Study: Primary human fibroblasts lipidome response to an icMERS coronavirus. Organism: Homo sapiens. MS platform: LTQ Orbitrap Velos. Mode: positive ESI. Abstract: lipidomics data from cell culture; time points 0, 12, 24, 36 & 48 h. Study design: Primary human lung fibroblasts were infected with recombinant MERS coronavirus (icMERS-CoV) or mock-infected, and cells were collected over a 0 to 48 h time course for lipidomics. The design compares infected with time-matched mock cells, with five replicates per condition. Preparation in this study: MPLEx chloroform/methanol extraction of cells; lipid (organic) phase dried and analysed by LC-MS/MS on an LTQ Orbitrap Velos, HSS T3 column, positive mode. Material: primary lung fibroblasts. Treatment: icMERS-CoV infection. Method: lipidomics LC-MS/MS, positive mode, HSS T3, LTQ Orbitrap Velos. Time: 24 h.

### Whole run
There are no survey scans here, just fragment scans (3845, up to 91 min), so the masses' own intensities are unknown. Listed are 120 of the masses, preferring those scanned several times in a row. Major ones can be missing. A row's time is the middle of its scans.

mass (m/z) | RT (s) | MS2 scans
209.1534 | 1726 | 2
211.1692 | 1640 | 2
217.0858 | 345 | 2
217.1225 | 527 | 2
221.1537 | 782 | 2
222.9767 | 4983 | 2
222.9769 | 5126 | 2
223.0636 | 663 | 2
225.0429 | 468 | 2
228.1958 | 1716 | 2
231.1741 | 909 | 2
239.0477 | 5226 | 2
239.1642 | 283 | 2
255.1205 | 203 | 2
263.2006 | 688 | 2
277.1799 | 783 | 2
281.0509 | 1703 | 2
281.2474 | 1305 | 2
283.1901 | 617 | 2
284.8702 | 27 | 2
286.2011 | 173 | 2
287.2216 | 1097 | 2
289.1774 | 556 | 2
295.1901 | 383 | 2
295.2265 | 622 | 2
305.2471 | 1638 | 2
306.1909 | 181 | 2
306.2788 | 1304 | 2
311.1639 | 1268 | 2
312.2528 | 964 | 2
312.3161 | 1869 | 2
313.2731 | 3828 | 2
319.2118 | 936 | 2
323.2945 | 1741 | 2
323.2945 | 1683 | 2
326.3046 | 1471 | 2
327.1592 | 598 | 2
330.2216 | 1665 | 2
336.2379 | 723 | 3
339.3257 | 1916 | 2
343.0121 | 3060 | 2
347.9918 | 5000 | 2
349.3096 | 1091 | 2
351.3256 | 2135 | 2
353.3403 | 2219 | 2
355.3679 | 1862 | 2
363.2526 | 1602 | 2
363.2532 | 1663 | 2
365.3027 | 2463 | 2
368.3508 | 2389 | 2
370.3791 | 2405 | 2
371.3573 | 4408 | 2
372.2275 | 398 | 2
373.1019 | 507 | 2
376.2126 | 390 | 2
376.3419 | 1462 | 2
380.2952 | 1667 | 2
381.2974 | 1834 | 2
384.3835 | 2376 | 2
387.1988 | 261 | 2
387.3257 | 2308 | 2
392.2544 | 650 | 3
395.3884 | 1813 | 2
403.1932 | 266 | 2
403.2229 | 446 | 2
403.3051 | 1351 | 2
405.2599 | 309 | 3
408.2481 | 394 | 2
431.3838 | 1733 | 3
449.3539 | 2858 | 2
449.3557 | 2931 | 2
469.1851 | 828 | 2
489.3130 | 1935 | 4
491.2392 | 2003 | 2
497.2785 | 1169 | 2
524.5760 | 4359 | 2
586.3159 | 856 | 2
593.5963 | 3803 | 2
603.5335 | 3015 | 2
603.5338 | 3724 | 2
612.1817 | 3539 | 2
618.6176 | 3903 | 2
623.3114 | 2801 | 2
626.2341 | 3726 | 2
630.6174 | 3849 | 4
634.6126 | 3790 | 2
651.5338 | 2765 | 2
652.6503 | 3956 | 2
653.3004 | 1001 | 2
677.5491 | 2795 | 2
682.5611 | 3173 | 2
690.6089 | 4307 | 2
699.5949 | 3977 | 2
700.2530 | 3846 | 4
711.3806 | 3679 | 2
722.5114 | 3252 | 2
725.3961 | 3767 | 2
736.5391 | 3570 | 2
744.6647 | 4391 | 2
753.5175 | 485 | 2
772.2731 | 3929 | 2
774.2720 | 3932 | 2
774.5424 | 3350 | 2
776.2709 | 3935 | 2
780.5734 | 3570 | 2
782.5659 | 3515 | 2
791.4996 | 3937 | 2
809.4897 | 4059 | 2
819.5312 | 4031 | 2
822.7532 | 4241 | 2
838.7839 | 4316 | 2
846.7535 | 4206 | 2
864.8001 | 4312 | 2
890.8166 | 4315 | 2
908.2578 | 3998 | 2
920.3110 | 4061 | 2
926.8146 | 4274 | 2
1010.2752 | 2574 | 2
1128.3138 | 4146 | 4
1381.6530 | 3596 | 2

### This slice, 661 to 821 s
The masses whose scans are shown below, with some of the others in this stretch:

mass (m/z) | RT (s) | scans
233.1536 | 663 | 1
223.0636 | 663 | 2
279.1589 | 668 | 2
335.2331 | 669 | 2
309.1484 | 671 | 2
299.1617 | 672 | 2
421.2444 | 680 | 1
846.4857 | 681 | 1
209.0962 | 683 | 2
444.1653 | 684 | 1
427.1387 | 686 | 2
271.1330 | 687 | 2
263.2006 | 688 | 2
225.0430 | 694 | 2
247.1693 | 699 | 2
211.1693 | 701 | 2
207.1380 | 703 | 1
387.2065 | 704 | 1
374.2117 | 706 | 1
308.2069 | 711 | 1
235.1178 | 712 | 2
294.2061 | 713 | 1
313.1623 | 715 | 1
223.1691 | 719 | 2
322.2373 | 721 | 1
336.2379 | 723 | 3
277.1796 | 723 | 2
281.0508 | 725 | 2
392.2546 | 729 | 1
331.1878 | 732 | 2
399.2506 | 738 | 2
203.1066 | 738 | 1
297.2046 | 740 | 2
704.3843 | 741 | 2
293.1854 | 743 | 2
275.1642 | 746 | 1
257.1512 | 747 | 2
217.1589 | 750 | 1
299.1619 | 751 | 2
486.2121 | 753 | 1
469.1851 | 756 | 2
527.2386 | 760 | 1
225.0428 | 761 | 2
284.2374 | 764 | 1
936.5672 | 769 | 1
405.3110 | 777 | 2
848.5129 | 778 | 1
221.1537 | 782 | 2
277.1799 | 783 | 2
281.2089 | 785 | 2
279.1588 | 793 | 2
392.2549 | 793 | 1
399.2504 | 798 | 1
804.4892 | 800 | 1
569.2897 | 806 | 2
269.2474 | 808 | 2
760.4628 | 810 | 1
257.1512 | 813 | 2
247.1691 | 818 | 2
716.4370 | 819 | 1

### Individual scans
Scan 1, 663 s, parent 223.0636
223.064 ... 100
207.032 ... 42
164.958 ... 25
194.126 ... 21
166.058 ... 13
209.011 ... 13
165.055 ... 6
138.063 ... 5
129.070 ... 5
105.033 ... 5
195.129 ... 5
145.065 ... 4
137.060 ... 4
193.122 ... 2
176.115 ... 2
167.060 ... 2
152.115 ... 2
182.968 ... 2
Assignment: Likely siloxane background ion. A better scan would help confirm this.

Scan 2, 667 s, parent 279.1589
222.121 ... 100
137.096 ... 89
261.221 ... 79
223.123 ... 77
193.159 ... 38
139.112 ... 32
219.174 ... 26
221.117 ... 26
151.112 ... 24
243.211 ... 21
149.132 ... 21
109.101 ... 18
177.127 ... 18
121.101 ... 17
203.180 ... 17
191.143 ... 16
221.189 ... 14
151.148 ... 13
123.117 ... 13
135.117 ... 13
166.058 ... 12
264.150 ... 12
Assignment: C16H23O4+; most likely C16H22O4 as [M+H]+. No structure assigned.
Chance of each structure for C16H22O4 [M+H]+:
Dibutyl phthalate, CCCCOC(=O)c1ccccc1C(=O)OCCCC, p=0.11
Diisobutyl phthalate, CC(C)COC(=O)c1ccccc1C(=O)OCC(C)C, p=0.03
not listed, p=0.86
Peak formulas, by exact mass:
221.117 = C13H17O3+ (loss of C3H6O)
193.159 = C13H21O+ (loss of C3H2O3)
191.143 = C13H19O+ (loss of C3H4O3)
177.127 = C12H17O+
151.148 = C11H19+
151.112 = C10H15O+
149.132 = C11H17+
139.112 = C9H15O+
137.096 = C9H13O+
135.117 = C10H15+
123.117 = C9H15+
121.101 = C9H13+
109.101 = C8H13+

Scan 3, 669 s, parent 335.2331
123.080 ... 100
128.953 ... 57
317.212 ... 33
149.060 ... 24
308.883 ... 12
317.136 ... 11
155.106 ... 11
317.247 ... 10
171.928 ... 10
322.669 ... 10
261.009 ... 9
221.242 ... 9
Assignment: Tentative composition C19H31N2O3+.
Peak formulas, by exact mass:
155.106 = C9H15O2+
149.060 = C9H9O2+
123.080 = C8H11O+

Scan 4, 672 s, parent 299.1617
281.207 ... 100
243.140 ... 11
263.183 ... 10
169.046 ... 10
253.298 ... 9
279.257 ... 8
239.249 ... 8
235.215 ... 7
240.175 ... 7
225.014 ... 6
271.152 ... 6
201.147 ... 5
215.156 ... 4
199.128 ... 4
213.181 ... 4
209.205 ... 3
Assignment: Tentative composition C17H24NaO3+. A better scan would help confirm this. Much of the strong signal is not assigned to this ion.

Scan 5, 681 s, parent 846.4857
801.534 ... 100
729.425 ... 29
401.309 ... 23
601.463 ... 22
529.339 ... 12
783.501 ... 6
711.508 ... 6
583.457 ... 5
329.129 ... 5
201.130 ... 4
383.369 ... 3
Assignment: Tentative composition C42H72NO16+. A better scan would help confirm this. Much of the strong signal is not assigned to this ion.

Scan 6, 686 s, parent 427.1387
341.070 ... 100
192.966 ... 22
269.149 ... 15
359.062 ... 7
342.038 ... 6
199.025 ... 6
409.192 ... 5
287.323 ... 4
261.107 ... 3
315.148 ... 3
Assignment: Tentative composition C23H23O8+. A better scan would help confirm this. Much of the strong signal is not assigned to this ion.

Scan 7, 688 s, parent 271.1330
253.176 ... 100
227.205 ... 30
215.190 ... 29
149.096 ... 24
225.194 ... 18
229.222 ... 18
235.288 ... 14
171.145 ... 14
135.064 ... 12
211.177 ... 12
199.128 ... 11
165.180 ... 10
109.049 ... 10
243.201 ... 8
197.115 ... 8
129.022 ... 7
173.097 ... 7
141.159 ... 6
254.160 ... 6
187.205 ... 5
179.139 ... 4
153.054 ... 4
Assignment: The ion is C17H19O3+. A better scan would help confirm this. Much of the strong signal is not assigned to this ion.

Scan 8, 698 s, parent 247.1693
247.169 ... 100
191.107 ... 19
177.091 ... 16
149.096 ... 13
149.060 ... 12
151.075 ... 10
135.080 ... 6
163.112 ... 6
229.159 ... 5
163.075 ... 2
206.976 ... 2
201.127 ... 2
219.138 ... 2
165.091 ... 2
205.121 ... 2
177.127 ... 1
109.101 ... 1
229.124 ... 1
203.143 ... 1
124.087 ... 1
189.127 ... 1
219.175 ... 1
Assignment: The ion is C16H23O2+.
Peak formulas, by exact mass:
247.169 = C16H23O2+ (precursor)
229.159 = C16H21O+ (loss of H2O)
219.175 = C15H23O+ (loss of CO)
219.138 = C14H19O2+ (loss of C2H4)
203.143 = C14H19O+ (loss of C2H4O)
201.127 = C14H17O+ (loss of C2H6O)
191.107 = C12H15O2+ (loss of C4H8)
189.127 = C13H17O+ (loss of C3H6O)
177.127 = C12H17O+ (loss of C4H6O)
177.091 = C11H13O2+ (loss of C5H10)
165.091 = C10H13O2+ (loss of C6H10)
163.112 = C11H15O+ (loss of C5H8O)
163.075 = C10H11O2+ (loss of C6H12)
151.075 = C9H11O2+ (loss of C7H12)
149.096 = C10H13O+ (loss of C6H10O)
149.060 = C9H9O2+ (loss of C7H14)
135.080 = C9H11O+
109.101 = C8H13+

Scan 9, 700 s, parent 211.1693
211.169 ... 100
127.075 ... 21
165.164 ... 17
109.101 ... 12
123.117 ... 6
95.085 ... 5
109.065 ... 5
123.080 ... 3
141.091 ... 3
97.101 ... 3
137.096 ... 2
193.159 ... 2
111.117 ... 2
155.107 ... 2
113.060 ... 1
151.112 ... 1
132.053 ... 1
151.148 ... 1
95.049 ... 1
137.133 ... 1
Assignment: C13H23O2+; most likely C13H22O2 as [M+H]+. No structure assigned.
Chance of each structure for C13H22O2 [M+H]+:
2-heptyl-3,4-dimethyl-2H-furan-5-one, CCCCCCCC1OC(=O)C(C)=C1C, p=0.17
5-methyl-3-(5-methylheptyl)furan-2(5H)-one, CCC(C)CCCCC1=CC(C)OC1=O, p=0.04
3-nonylideneoxolan-2-one, CCCCCCCCC=C1CCOC1=O, p=0.03
not listed, p=0.76
Peak formulas, by exact mass:
211.169 = C13H23O2+ (precursor)
193.159 = C13H21O+ (loss of H2O)
165.164 = C12H21+ (loss of CH2O2)
155.107 = C9H15O2+ (loss of C4H8)
151.148 = C11H19+ (loss of C2H4O2)
151.112 = C10H15O+ (loss of C3H8O)
141.091 = C8H13O2+ (loss of C5H10)
137.096 = C9H13O+ (loss of C4H10O)
127.075 = C7H11O2+ (loss of C6H12)
123.117 = C9H15+ (loss of C4H8O2)
123.080 = C8H11O+ (loss of C5H12O)
113.060 = C6H9O2+ (loss of C7H14)
111.117 = C8H15+
109.101 = C8H13+
109.065 = C7H9O+
97.101 = C7H13+
95.085 = C7H11+
95.049 = C6H7O+

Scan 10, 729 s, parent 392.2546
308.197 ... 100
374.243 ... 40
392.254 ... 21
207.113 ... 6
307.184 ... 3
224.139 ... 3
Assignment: C21H34N3O4+; most likely C21H33N3O4 as [M+H]+. No structure assigned. Class: Benzene and substituted derivatives.
Chance of each structure for C21H33N3O4 [M+H]+:
CC(C)(C)C(=O)Nc1cc(NC(=O)C(C)(C)C)c(O)c(NC(=O)C(C)(C)C)c1 (in silico), p=0.04
CC(C)CC(=O)Nc1cc(NC(=O)CC(C)C)c(O)c(NC(=O)CC(C)C)c1 (in silico), p=0.04
CCCCC(=O)Nc1cc(NC(=O)CCCC)c(O)c(NC(=O)CCCC)c1 (in silico), p=0.03
not listed, p=0.89
Peak formulas, by exact mass:
392.254 = C21H34N3O4+ (precursor)
374.243 = C21H32N3O3+ (loss of H2O)
308.197 = C16H26N3O3+ (loss of C5H8O)
207.113 = C11H15N2O2+

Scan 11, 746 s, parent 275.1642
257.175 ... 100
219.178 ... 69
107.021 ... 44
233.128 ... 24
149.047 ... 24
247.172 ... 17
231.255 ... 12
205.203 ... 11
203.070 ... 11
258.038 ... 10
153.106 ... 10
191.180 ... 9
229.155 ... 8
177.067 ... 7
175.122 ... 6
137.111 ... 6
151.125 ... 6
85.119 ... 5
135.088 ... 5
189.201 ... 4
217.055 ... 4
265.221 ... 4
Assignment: The ion is C17H23O3+. A better scan would help confirm this. Much of the strong signal is not assigned to this ion.

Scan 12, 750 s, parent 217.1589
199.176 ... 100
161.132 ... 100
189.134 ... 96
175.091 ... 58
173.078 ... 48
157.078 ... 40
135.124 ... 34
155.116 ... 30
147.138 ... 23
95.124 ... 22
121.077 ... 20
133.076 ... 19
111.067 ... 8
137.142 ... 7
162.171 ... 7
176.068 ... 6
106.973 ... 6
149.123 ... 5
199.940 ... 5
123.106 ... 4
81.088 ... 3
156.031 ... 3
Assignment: The ion is C15H21O+. A better scan would help confirm this. Much of the strong signal is not assigned to this ion.

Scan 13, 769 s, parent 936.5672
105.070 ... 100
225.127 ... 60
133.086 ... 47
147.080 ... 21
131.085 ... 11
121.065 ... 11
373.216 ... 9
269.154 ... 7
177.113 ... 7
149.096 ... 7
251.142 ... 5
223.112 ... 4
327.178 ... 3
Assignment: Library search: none. No formula scored well. Small ions: 133.086 C6H13O3+, 131.085 C10H11+, 121.065 C8H9O+, 105.070 C8H9+.

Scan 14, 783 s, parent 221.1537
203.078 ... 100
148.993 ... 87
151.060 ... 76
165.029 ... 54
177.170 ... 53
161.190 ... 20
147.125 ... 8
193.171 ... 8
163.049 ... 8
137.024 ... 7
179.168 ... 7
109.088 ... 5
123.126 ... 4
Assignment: The ion is C14H21O2+. A better scan would help confirm this. Much of the strong signal is not assigned to this ion.

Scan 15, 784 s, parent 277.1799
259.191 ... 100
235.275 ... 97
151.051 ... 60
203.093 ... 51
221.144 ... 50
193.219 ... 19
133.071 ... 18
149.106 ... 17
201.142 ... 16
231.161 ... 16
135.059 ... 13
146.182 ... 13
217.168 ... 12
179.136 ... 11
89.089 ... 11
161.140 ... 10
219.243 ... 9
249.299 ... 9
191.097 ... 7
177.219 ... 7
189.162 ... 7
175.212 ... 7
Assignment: The ion is C17H25O3+. A better scan would help confirm this. Much of the strong signal is not assigned to this ion.

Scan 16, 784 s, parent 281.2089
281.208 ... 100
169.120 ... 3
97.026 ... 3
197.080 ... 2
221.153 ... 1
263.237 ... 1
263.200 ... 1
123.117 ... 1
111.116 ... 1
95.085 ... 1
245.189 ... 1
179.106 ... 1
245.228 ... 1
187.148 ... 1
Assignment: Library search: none. No formula scored well. Mass differences fit 2 H2O to 245.189. Small ions: 111.116 C8H15+, 95.085 C7H11+.

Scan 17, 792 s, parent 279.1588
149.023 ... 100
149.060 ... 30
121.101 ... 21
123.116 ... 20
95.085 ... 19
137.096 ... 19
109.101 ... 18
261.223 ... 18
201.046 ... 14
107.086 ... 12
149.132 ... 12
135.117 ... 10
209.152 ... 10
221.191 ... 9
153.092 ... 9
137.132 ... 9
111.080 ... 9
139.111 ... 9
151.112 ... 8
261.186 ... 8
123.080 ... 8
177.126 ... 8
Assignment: C16H23O4+; most likely C16H22O4 as [M+H]+. No structure assigned. Class: Benzene and substituted derivatives.
Chance of each structure for C16H22O4 [M+H]+:
Dibutyl phthalate, CCCCOC(=O)c1ccccc1C(=O)OCCCC, p=0.17
Diisobutyl phthalate, CC(C)COC(=O)c1ccccc1C(=O)OCC(C)C, p=0.14
Octyl hydrogen phthalate, CCCCCCCCOC(=O)c1ccccc1C(=O)O, p=0.05
di-sec-butyl phthalate, CCC(C)OC(=O)c1ccccc1C(=O)OC(C)CC, p=0.03
not listed, p=0.61
Peak formulas, by exact mass:
209.152 = C13H21O2+ (loss of C3H2O2)
153.092 = C9H13O2+
151.112 = C10H15O+
149.132 = C11H17+
149.060 = C9H9O2+
149.023 = C8H5O3+
137.132 = C10H17+
137.096 = C9H13O+
135.117 = C10H15+
123.116 = C9H15+
123.080 = C8H11O+
121.101 = C9H13+
111.080 = C7H11O+
109.101 = C8H13+
107.086 = C8H11+
95.085 = C7H11+

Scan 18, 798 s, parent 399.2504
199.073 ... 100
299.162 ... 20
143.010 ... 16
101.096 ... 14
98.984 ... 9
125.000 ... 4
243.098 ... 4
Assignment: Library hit: Tri(butoxyethyl)phosphate; C18H39O7P; [M+H]+; CCCCOCCOP(=O)(OCCOCCCC)OCCOCCCC. (Organic acids and derivatives > Organic phosphoric acids and derivatives).
Peak formulas, by exact mass:
299.162 = C12H28O6P+ (piece *OP(=O)(OCCOCCCC)OCCOCCCC)
243.098 = C8H20O6P+
199.073 = C6H16O5P+
143.010 = C2H8O5P+
125.000 = C2H6O4P+
101.096 = C6H13O+ (piece *CCOCCCC)
98.984 = H4O4P+

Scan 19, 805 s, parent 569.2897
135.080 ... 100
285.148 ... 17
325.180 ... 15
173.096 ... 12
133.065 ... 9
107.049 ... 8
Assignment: [M+H]+ of C36H40O6; a weak lead is CC(C)(c1ccc(O)cc1)c1ccc(OCC(O)COc2ccc(C(C)(C)c3ccc(OCC4CO4)cc3)cc2)cc1 or something close to it. Class: Benzene and substituted derivatives.
Peak formulas, by exact mass:
325.180 = C21H25O3+
285.148 = C18H21O3+
173.096 = C12H13O+
135.080 = C9H11O+
133.065 = C9H9O+
107.049 = C7H7O+

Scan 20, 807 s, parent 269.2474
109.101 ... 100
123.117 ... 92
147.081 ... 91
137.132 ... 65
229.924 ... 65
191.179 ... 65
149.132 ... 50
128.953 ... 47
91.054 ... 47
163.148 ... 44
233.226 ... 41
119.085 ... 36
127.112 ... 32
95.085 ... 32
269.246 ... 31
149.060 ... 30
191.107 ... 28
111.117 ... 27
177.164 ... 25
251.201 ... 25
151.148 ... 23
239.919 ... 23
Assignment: C17H33O2+; most likely C17H32O2 as [M+H]+. No structure assigned.
Peak formulas, by exact mass:
269.246 = C17H33O2+ (precursor)
233.226 = C17H29+ (loss of 2 H2O)
191.179 = C14H23+
151.148 = C11H19+
137.132 = C10H17+
127.112 = C8H15O+
123.117 = C9H15+
119.085 = C9H11+
111.117 = C8H15+
109.101 = C8H13+
95.085 = C7H11+
91.054 = C7H7+

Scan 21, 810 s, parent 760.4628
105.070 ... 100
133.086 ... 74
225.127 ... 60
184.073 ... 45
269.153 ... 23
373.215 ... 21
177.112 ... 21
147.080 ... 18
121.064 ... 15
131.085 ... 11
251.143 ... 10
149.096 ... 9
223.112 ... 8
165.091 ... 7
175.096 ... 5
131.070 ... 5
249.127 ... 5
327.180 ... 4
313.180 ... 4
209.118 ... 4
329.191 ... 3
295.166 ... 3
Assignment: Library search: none. No formula scored well. Small ions: 149.096 C10H13O+, 133.086 C6H13O3+, 131.085 C10H11+, 105.070 C8H9+.

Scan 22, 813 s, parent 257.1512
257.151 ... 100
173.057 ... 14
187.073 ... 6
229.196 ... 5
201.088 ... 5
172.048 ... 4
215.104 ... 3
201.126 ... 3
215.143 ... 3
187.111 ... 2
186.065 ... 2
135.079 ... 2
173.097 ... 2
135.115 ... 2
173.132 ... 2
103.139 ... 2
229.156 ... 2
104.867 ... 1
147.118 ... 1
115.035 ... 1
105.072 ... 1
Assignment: Tentative composition C15H22NaO2+.
Peak formulas, by exact mass:
257.151 = C15H22NaO2+ (precursor)
229.156 = C14H22NaO+ (loss of CO)
215.143 = C15H19O+
215.104 = C12H16NaO2+ (loss of C3H6)
201.126 = C14H17O+
201.088 = C11H14NaO2+ (loss of C4H8)
187.111 = C13H15O+
187.073 = C10H12NaO2+ (loss of C5H10)
186.065 = C10H11NaO2+•
173.132 = C13H17+ (loss of C2H5NaO2)
173.097 = C12H13O+
173.057 = C9H10NaO2+ (loss of C6H12)
135.079 = C9H11O+

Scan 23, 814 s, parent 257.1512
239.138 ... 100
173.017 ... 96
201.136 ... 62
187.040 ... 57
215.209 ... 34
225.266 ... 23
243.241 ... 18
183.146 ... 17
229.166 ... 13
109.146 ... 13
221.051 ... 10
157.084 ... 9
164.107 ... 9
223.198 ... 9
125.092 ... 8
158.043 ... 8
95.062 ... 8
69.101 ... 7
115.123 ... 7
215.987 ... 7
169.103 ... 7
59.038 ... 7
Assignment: The ion is C15H22NaO2+. Another ion of the same compound would help confirm this. Much of the strong signal is not assigned to this ion.

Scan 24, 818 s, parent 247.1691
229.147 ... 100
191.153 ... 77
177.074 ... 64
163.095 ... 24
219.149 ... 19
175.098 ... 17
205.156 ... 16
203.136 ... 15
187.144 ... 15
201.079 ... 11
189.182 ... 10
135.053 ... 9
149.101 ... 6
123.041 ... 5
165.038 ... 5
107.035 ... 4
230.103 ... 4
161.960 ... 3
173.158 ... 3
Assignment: The ion is C16H23O2+. A better scan would help confirm this. Much of the strong signal is not assigned to this ion.

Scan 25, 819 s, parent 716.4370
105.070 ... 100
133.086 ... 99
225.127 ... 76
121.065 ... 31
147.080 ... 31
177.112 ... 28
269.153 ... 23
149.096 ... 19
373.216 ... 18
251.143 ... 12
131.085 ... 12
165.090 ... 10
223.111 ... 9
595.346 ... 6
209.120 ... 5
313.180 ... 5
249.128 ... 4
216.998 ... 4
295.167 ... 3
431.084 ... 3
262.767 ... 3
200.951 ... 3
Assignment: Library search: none. Formula candidates: C40H62NO10+ 0.58. If C40H62NO10+: assigned product ions: 595.346 C32H51O10+, 373.216 C26H29O2+, 313.180 C20H25O3+, 269.153 C18H21O2+, 251.143 C18H19O+, 225.127 C16H17O+, 223.111 C16H15O+, 216.998 C7H5O8+, 165.090 C10H13O2+, 149.096 C10H13O+, 147.080 C10H11O+, 131.085 C10H11+, 121.065 C8H9O+, 105.070 C8H9+.

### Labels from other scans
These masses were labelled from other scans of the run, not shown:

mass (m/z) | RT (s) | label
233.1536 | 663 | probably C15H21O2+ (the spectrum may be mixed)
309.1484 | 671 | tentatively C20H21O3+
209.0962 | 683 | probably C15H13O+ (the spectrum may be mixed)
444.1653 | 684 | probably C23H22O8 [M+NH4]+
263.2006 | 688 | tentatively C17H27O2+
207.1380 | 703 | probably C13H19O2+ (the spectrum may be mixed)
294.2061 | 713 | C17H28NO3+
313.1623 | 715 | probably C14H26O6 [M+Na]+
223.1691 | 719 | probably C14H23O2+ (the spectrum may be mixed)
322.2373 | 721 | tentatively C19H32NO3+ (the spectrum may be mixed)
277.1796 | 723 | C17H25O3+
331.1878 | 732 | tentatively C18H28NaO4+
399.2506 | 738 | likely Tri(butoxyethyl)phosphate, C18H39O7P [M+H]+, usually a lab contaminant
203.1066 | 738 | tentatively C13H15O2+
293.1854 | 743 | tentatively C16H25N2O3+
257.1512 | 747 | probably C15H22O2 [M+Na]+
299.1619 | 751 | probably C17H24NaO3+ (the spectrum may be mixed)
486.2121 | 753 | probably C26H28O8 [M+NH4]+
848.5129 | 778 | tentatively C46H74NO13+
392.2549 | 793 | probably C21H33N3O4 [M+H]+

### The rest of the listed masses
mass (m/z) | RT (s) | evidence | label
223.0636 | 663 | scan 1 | probably a siloxane background ion
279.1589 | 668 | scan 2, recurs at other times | probably C16H22O4 [M+H]+ (perhaps background, or a peak's tail)
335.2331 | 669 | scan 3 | tentatively C19H31N2O3+
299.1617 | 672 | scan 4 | tentatively C17H24NaO3+ (the spectrum may be mixed)
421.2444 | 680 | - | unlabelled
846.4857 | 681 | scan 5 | tentatively C42H72NO16+ (the spectrum may be mixed)
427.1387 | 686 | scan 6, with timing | probably [M+H]+ of the molecule that gives 444.1653 (C23H22O8)
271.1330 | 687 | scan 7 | probably C17H19O3+ (the spectrum may be mixed)
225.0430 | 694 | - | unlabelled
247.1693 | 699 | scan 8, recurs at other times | C16H23O2+ (perhaps background, or a peak's tail)
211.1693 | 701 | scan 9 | probably C13H22O2 [M+H]+
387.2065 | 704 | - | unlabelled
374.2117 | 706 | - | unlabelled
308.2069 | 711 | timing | probably [M+NH4]+ of the molecule that gives 313.1623 (C14H26O6)
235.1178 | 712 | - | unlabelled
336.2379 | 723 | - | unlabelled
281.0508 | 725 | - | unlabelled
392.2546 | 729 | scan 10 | probably C21H33N3O4 [M+H]+
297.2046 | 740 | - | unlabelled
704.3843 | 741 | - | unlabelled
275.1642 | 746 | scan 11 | probably C17H23O3+ (the spectrum may be mixed)
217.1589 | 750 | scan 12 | probably C15H21O+ (the spectrum may be mixed)
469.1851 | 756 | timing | probably [M+H]+ of the molecule that gives 486.2121 (C26H28O8)
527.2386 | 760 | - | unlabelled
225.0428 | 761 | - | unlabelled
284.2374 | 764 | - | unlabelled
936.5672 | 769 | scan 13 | unlabelled
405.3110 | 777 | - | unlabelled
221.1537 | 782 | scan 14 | probably C14H21O2+ (the spectrum may be mixed)
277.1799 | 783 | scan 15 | probably C17H25O3+ (the spectrum may be mixed)
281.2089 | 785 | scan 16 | unlabelled
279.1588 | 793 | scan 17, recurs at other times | probably C16H22O4 [M+H]+ (perhaps background, or a peak's tail)
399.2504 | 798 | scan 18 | putatively Tri(butoxyethyl)phosphate, C18H39O7P [M+H]+, usually a lab contaminant
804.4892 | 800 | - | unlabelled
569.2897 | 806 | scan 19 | tentatively CC(C)(c1ccc(O)cc1)c1ccc(OCC(O)COc2ccc(C(C)(C)c3ccc(OCC4CO4)cc3)cc2)cc1 or an isomer, C36H40O6 [M+H]+, usually a lab contaminant
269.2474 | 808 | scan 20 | probably C17H32O2 [M+H]+
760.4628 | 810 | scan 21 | unlabelled
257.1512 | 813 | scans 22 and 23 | tentatively C15H22NaO2+
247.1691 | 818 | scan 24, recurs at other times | probably C16H23O2+ (the spectrum may be mixed) (perhaps background, or a peak's tail)
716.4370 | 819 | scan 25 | unlabelled

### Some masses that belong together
- At 684 s, 2 masses probably come from one molecule, C23H22O8: 444.1653 [M+NH4]+ and 427.1387 [M+H]+.
- At 715 s, 2 masses probably come from one molecule, C14H26O6: 313.1623 [M+Na]+ and 308.2069 [M+NH4]+.
- At 753 s, 2 masses probably come from one molecule, C26H28O8: 486.2121 [M+NH4]+ and 469.1851 [M+H]+.